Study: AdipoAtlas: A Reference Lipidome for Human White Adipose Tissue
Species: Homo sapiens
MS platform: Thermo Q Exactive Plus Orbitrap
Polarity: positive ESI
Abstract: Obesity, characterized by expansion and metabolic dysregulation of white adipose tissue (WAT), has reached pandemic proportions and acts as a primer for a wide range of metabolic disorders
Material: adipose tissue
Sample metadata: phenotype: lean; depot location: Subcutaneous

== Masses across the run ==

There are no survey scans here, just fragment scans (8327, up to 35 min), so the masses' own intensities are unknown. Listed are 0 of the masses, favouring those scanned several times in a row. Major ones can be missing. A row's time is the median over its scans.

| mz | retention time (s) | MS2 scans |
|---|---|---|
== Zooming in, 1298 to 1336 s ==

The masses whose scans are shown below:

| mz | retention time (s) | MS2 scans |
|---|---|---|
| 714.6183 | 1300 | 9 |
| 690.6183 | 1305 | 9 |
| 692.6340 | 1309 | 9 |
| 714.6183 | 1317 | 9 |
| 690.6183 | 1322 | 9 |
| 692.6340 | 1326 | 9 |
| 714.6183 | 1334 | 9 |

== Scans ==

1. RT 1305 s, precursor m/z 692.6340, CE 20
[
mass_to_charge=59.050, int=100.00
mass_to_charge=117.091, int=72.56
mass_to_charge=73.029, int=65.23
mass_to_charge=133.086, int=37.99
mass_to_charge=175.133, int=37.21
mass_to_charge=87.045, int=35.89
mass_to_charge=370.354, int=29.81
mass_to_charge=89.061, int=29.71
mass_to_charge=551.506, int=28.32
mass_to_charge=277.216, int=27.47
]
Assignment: Ion formula probably C47H82NO2+.
Fragment ions: 277.216 C18H29O2+; 117.091 C6H13O2+; 87.045 C4H7O2+; 73.029 C3H5O2+; 59.050 C3H7O+

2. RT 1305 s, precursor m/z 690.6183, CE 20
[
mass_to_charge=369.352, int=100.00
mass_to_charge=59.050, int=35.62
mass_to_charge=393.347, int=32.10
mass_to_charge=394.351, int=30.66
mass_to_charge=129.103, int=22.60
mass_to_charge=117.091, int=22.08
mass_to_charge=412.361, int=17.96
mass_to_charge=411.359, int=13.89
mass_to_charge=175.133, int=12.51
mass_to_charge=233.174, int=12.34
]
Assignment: Ion formula probably C47H80NO2+. Likely class: Steroids and steroid derivatives.
Fragment ions: 412.361 C28H46NO+; 411.359 C29H47O+; 394.351 C28H44N+; 369.352 C27H45+; 117.091 C6H13O2+; 59.050 C3H7O+

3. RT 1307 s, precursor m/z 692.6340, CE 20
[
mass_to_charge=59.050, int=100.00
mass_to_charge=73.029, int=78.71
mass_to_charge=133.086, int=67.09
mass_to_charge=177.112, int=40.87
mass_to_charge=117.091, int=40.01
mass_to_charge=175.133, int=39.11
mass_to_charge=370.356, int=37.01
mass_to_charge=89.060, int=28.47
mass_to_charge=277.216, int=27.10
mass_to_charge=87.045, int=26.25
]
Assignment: Ion formula probably C47H82NO2+. Likely class: Steroids and steroid derivatives. This scan alone may not settle the call.
Fragment ions: 277.216 C18H29O2+; 117.091 C6H13O2+; 87.045 C4H7O2+; 73.029 C3H5O2+; 59.050 C3H7O+

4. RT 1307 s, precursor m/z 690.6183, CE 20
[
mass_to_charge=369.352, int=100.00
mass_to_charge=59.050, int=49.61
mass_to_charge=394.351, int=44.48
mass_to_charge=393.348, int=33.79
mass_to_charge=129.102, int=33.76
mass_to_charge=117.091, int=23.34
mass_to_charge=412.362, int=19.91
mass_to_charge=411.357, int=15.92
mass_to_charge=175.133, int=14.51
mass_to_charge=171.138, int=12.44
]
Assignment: Likely the lipid CE 20:4 (C47H76O2, [M+NH4]+).
Fragment ions: 369.352 C27H45+; 171.138 C10H19O2+; 117.091 C6H13O2+; 59.050 C3H7O+

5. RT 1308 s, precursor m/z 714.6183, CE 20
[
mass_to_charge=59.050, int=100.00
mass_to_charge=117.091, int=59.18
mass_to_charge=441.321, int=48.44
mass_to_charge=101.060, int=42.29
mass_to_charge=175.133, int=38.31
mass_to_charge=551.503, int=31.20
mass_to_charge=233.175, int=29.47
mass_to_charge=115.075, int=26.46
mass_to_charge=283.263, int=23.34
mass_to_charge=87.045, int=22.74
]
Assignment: Ion formula probably C47H81NNaO2+. This ion alone may not settle the call.
Fragment ions: 283.263 C18H35O2+; 117.091 C6H13O2+; 115.075 C6H11O2+; 101.060 C5H9O2+; 87.045 C4H7O2+; 59.050 C3H7O+

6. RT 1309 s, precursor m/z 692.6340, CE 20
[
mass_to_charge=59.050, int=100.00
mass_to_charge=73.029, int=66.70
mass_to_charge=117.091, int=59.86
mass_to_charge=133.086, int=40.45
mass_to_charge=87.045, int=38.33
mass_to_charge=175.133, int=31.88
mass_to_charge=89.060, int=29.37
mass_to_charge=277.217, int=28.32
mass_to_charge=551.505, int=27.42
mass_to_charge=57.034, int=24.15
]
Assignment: Ion formula probably C47H82NO2+.
Fragment ions: 277.217 C18H29O2+; 117.091 C6H13O2+; 87.045 C4H7O2+; 73.029 C3H5O2+; 59.050 C3H7O+; 57.034 C3H5O+

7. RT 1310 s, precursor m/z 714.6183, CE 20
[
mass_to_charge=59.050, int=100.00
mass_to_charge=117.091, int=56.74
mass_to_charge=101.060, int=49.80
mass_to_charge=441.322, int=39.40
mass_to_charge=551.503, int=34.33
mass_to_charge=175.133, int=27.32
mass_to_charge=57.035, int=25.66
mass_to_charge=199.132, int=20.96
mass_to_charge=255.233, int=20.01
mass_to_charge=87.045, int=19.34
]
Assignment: Ion formula probably C47H81NNaO2+. This ion alone may not settle the call.
Fragment ions: 255.233 C16H31O2+; 117.091 C6H13O2+; 101.060 C5H9O2+; 87.045 C4H7O2+; 59.050 C3H7O+; 57.035 C3H5O+

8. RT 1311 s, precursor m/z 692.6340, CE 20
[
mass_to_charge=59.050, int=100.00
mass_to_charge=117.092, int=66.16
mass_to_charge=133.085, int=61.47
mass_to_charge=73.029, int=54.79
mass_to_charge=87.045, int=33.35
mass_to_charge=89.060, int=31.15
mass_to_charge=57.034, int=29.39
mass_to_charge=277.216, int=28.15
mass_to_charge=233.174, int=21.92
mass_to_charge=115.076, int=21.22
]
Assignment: Ion formula probably C47H82NO2+.
Fragment ions: 277.216 C18H29O2+; 117.092 C6H13O2+; 115.076 C6H11O2+; 87.045 C4H7O2+; 73.029 C3H5O2+; 59.050 C3H7O+; 57.034 C3H5O+

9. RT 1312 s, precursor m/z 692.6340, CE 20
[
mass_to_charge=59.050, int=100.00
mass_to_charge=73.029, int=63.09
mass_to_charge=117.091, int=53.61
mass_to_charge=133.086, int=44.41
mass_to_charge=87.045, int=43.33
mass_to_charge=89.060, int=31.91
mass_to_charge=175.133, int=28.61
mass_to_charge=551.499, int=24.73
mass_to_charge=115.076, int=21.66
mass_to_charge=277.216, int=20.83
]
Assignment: Ion formula probably C47H82NO2+.
Possible structures for C47H78O2 [M+NH4]+ (probability): CCCCCC=CCC=CCC=CCCCCC(=O)OC1CCC2(C)C(=CCC3C2CCC2(C)C(C(C)CCC(CC)C(C)C)CCC32)C1 (6%); CCCCCC=CCC=CCC=CCC=CCCCC(=O)OC1CCC2(C)C(CCC3C2CCC2(C)C(C(C)CCCC(C)C)CCC32)C1 (5%); not listed (89%)
Fragment ions: 277.216 C18H29O2+; 117.091 C6H13O2+; 115.076 C6H11O2+; 87.045 C4H7O2+; 73.029 C3H5O2+; 59.050 C3H7O+

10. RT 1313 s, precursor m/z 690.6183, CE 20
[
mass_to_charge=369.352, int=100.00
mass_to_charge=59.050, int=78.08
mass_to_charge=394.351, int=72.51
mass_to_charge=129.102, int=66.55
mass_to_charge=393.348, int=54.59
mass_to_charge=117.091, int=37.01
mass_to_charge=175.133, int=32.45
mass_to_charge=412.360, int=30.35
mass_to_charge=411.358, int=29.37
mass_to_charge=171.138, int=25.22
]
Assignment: Ion formula probably C47H80NO2+. Likely class: Steroids and steroid derivatives.
Fragment ions: 412.360 C28H46NO+; 393.348 C29H45+; 369.352 C27H45+; 171.138 C10H19O2+; 117.091 C6H13O2+; 59.050 C3H7O+

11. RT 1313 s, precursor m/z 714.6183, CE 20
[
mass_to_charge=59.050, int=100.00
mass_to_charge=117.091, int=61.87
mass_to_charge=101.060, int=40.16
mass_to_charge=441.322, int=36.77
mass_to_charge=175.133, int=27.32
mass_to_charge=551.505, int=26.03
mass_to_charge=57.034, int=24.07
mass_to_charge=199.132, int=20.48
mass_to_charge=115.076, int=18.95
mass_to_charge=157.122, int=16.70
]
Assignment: Ion formula probably C47H81NNaO2+. This ion alone may not settle the call.
Fragment ions: 117.091 C6H13O2+; 115.076 C6H11O2+; 101.060 C5H9O2+; 59.050 C3H7O+; 57.034 C3H5O+

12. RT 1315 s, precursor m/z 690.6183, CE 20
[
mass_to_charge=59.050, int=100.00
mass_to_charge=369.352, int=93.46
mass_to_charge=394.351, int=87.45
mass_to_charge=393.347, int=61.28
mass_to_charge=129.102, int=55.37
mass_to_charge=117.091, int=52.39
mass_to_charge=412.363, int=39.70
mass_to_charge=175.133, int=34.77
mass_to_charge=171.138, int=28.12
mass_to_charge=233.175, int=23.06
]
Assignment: Likely the lipid CE 20:4 (C47H76O2, [M+NH4]+). This scan alone may not settle the call.
Fragment ions: 369.352 C27H45+; 171.138 C10H19O2+; 117.091 C6H13O2+; 59.050 C3H7O+

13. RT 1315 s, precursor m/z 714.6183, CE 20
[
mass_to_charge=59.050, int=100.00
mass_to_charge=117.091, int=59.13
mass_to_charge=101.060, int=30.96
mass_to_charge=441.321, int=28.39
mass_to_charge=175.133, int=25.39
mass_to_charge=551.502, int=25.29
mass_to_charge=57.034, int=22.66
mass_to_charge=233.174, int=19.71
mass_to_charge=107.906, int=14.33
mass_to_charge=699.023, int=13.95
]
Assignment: Ion formula probably C47H81NNaO2+. This ion alone may not settle the call.
Fragment ions: 117.091 C6H13O2+; 101.060 C5H9O2+; 59.050 C3H7O+; 57.034 C3H5O+

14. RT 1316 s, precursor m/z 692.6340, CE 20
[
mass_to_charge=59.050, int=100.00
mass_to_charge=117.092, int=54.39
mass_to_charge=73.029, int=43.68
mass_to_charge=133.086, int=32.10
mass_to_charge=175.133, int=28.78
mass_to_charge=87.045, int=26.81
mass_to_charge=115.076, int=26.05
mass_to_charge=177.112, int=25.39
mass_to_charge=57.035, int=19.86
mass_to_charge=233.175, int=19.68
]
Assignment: Ion formula probably C47H82NO2+.
Possible structures for C47H78O2 [M+NH4]+ (probability): CCCCCC=CCC=CCC=CCCCCC(=O)OC1CCC2(C)C(=CCC3C2CCC2(C)C(C(C)CCC(CC)C(C)C)CCC32)C1 (6%); CCCCCC=CCC=CCC=CCC=CCCCC(=O)OC1CCC2(C)C(CCC3C2CCC2(C)C(C(C)CCCC(C)C)CCC32)C1 (5%); not listed (89%)
Fragment ions: 117.092 C6H13O2+; 115.076 C6H11O2+; 87.045 C4H7O2+; 73.029 C3H5O2+; 59.050 C3H7O+; 57.035 C3H5O+

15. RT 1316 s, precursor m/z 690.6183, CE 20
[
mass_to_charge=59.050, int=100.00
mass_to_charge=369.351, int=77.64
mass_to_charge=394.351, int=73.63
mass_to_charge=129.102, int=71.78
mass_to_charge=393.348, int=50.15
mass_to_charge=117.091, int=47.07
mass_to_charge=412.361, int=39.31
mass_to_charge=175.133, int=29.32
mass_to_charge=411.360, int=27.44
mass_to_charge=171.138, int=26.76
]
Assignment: The ion is C47H80NO2+. Likely class: Steroids and steroid derivatives. This scan alone may not settle the call.
Fragment ions: 412.361 C28H46NO+; 411.360 C29H47O+; 393.348 C29H45+; 369.351 C27H45+; 171.138 C10H19O2+; 117.091 C6H13O2+; 59.050 C3H7O+

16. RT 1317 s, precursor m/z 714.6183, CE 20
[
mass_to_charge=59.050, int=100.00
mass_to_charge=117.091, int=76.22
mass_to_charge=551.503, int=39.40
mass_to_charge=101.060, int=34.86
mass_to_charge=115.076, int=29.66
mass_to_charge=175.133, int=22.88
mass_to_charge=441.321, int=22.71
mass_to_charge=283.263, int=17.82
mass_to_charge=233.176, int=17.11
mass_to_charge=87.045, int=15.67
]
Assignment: Ion formula probably C47H81NNaO2+. This ion alone may not settle the call.
Fragment ions: 283.263 C18H35O2+; 117.091 C6H13O2+; 115.076 C6H11O2+; 101.060 C5H9O2+; 87.045 C4H7O2+; 59.050 C3H7O+

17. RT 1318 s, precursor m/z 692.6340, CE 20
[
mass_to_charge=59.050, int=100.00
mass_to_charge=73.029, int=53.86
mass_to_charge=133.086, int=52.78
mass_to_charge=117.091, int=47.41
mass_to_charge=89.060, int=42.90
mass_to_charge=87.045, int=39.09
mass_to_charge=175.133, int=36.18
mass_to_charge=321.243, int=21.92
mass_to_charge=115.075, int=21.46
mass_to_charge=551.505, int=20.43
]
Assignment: Ion formula probably C47H82NO2+.
Fragment ions: 117.091 C6H13O2+; 115.075 C6H11O2+; 87.045 C4H7O2+; 73.029 C3H5O2+; 59.050 C3H7O+

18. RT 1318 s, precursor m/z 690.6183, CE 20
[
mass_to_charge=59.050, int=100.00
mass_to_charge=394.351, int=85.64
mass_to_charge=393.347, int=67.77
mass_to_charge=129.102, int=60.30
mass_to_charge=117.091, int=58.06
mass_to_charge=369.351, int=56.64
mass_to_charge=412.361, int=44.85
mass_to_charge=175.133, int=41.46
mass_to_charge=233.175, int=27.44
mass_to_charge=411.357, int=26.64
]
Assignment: The ion is C47H80NO2+. Likely class: Steroids and steroid derivatives. This scan alone may not settle the call.
Fragment ions: 412.361 C28H46NO+; 394.351 C28H44N+; 369.351 C27H45+; 117.091 C6H13O2+; 59.050 C3H7O+

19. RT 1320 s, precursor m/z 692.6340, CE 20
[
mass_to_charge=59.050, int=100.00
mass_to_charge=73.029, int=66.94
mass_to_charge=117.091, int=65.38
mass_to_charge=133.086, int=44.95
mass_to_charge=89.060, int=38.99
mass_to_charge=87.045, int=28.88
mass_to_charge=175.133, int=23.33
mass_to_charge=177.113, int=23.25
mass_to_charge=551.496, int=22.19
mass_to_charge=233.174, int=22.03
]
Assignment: Ion formula probably C47H82NO2+.
Possible structures for C47H78O2 [M+NH4]+ (probability): CCCCCC=CCC=CCC=CCCCCC(=O)OC1CCC2(C)C(=CCC3C2CCC2(C)C(C(C)CCC(CC)C(C)C)CCC32)C1 (6%); CCCCCC=CCC=CCC=CCC=CCCCC(=O)OC1CCC2(C)C(CCC3C2CCC2(C)C(C(C)CCCC(C)C)CCC32)C1 (5%); not listed (89%)
Fragment ions: 117.091 C6H13O2+; 87.045 C4H7O2+; 73.029 C3H5O2+; 59.050 C3H7O+

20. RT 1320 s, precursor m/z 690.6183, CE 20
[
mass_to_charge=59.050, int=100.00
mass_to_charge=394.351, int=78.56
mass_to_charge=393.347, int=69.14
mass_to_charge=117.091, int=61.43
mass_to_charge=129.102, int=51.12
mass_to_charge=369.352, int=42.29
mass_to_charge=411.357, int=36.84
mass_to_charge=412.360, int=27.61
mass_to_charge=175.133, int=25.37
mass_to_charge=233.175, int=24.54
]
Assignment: The ion is C47H80NO2+. This scan alone may not settle the call.
Fragment ions: 412.360 C28H46NO+; 369.352 C27H45+; 117.091 C6H13O2+; 59.050 C3H7O+

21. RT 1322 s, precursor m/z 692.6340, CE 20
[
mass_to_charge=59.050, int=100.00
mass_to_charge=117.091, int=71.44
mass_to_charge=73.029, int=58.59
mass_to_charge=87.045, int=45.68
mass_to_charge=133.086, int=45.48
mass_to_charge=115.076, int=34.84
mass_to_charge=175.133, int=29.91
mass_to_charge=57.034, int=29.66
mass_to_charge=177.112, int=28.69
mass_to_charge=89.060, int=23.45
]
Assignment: Ion formula probably C47H82NO2+.
Possible structures for C47H78O2 [M+NH4]+ (probability): CCCCCC=CCC=CCC=CCCCCC(=O)OC1CCC2(C)C(=CCC3C2CCC2(C)C(C(C)CCC(CC)C(C)C)CCC32)C1 (6%); CCCCCC=CCC=CCC=CCC=CCCCC(=O)OC1CCC2(C)C(CCC3C2CCC2(C)C(C(C)CCCC(C)C)CCC32)C1 (5%); not listed (89%)
Fragment ions: 117.091 C6H13O2+; 115.076 C6H11O2+; 87.045 C4H7O2+; 73.029 C3H5O2+; 59.050 C3H7O+; 57.034 C3H5O+

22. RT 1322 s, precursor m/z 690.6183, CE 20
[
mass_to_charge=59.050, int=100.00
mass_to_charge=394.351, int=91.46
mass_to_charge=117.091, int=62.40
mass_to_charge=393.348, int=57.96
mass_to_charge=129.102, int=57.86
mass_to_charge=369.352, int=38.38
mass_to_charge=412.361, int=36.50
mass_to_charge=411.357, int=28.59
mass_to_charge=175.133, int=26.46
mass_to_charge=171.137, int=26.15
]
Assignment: Ion formula probably C47H80NO2+. This scan alone may not settle the call.
Fragment ions: 412.361 C28H46NO+; 393.348 C29H45+; 369.352 C27H45+; 171.137 C10H19O2+; 117.091 C6H13O2+; 59.050 C3H7O+

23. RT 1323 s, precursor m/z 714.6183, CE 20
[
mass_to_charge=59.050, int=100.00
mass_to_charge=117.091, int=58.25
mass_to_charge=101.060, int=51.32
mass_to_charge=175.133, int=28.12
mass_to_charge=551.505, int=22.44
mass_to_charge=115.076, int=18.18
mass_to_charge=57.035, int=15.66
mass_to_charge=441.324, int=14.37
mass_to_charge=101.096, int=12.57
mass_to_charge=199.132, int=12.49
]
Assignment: Ion formula probably C47H81NNaO2+. This ion alone may not settle the call.
Fragment ions: 117.091 C6H13O2+; 115.076 C6H11O2+; 101.096 C6H13O+; 101.060 C5H9O2+; 59.050 C3H7O+; 57.035 C3H5O+

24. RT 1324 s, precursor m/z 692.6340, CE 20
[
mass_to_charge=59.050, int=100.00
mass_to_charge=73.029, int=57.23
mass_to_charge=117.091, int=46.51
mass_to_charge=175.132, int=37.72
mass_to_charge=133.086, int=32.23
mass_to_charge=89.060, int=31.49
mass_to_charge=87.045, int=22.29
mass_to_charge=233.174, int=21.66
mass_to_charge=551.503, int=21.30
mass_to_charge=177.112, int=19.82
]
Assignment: Ion formula probably C47H82NO2+.
Fragment ions: 117.091 C6H13O2+; 87.045 C4H7O2+; 73.029 C3H5O2+; 59.050 C3H7O+

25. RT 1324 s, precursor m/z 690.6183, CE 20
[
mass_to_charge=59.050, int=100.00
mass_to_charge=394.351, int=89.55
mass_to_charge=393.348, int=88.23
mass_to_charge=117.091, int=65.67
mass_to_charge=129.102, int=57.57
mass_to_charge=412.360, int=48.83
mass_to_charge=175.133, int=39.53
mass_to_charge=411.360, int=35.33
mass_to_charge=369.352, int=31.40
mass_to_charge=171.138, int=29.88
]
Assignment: Ion formula probably C47H80NO2+. This scan alone may not settle the call.
Fragment ions: 412.360 C28H46NO+; 411.360 C29H47O+; 369.352 C27H45+; 171.138 C10H19O2+; 117.091 C6H13O2+; 59.050 C3H7O+

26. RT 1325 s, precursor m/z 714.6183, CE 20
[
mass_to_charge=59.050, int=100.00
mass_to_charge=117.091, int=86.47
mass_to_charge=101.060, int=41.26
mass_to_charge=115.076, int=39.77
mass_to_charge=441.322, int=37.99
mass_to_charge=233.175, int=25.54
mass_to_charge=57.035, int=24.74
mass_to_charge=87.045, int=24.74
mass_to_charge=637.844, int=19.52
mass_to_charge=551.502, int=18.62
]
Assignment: Ion formula probably C47H81NNaO2+. This ion alone may not settle the call.
Fragment ions: 117.091 C6H13O2+; 115.076 C6H11O2+; 101.060 C5H9O2+; 87.045 C4H7O2+; 59.050 C3H7O+; 57.035 C3H5O+

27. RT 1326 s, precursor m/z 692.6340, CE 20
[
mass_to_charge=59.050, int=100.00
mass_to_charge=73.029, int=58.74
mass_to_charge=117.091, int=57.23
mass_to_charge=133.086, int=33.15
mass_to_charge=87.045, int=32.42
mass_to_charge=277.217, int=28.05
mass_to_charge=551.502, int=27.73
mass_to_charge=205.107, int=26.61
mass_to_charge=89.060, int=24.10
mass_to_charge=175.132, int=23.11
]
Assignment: Ion formula probably C47H82NO2+.
Fragment ions: 277.217 C18H29O2+; 117.091 C6H13O2+; 87.045 C4H7O2+; 73.029 C3H5O2+; 59.050 C3H7O+

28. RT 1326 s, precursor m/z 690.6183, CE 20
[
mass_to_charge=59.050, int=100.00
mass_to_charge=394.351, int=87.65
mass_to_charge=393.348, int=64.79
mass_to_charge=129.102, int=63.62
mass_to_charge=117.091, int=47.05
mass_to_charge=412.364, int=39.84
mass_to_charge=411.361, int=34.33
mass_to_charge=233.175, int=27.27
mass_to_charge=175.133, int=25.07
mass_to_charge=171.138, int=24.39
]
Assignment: Ion formula probably C47H80NO2+. Likely class: Steroids and steroid derivatives. This scan alone may not settle the call.
Fragment ions: 411.361 C29H47O+; 394.351 C28H44N+; 171.138 C10H19O2+; 117.091 C6H13O2+; 59.050 C3H7O+

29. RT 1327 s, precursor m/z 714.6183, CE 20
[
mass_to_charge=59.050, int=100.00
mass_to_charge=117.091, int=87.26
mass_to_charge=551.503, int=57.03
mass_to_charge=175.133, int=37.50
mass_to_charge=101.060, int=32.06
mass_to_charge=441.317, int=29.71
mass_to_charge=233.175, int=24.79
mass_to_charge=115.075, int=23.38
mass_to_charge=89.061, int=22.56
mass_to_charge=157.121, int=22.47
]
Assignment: Ion formula probably C47H81NNaO2+. This ion alone may not settle the call.
Fragment ions: 117.091 C6H13O2+; 115.075 C6H11O2+; 101.060 C5H9O2+; 59.050 C3H7O+

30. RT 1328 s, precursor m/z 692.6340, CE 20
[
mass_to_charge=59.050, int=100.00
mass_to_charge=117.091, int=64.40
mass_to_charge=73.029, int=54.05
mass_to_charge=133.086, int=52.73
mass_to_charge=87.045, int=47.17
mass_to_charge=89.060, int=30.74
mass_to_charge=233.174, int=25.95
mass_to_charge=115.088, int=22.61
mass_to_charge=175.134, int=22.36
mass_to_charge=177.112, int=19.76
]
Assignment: Ion formula probably C47H82NO2+.
Possible structures for C47H78O2 [M+NH4]+ (probability): CCCCCC=CCC=CCC=CCCCCC(=O)OC1CCC2(C)C(=CCC3C2CCC2(C)C(C(C)CCC(CC)C(C)C)CCC32)C1 (6%); CCCCCC=CCC=CCC=CCC=CCCCC(=O)OC1CCC2(C)C(CCC3C2CCC2(C)C(C(C)CCCC(C)C)CCC32)C1 (5%); not listed (89%)
Fragment ions: 117.091 C6H13O2+; 87.045 C4H7O2+; 73.029 C3H5O2+; 59.050 C3H7O+

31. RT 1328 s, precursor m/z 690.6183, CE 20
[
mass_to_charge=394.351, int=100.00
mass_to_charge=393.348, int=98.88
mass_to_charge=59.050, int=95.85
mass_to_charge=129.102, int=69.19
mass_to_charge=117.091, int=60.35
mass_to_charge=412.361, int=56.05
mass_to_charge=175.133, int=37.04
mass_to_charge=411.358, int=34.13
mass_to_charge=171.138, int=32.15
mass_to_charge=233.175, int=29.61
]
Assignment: Ion formula probably C47H80NO2+. This scan alone may not settle the call.
Fragment ions: 412.361 C28H46NO+; 411.358 C29H47O+; 393.348 C29H45+; 171.138 C10H19O2+; 117.091 C6H13O2+; 59.050 C3H7O+

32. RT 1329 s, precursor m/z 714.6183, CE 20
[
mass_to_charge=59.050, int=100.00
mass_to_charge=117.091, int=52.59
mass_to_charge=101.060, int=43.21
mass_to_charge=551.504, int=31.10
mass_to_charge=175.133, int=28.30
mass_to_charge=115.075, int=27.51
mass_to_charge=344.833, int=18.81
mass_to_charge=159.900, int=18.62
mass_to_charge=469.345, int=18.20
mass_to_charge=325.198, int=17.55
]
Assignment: Ion formula probably C47H81NNaO2+. This ion alone may not settle the call.
Fragment ions: 117.091 C6H13O2+; 115.075 C6H11O2+; 101.060 C5H9O2+; 59.050 C3H7O+

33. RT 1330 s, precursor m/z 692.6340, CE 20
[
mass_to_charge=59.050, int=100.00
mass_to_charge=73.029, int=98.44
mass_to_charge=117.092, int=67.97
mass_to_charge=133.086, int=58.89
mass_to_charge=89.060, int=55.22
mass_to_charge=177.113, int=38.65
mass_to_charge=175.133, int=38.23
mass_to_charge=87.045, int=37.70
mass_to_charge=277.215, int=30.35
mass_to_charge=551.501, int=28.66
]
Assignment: Ion formula probably C47H82NO2+.
Fragment ions: 277.215 C18H29O2+; 117.092 C6H13O2+; 87.045 C4H7O2+; 73.029 C3H5O2+; 59.050 C3H7O+

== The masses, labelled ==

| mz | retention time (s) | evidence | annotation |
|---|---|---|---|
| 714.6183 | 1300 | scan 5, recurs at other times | tentatively C47H81NNaO2+ (perhaps background, or a peak's tail) |
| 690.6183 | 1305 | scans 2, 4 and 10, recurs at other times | likely CE 20:4, C47H76O2 [M+NH4]+ (perhaps background, or a peak's tail) |
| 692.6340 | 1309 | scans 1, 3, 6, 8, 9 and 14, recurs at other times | tentatively C47H82NO2+ (perhaps background, or a peak's tail) |
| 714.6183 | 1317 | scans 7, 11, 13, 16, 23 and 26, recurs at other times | tentatively C47H81NNaO2+ (perhaps background, or a peak's tail) |
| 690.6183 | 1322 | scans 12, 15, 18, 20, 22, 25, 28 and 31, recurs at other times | likely CE 20:4, C47H76O2 [M+NH4]+ (perhaps background, or a peak's tail) |
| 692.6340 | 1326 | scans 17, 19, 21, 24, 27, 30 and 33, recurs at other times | tentatively C47H82NO2+ (perhaps background, or a peak's tail) |
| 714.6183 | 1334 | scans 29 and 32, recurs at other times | tentatively C47H81NNaO2+ (perhaps background, or a peak's tail) |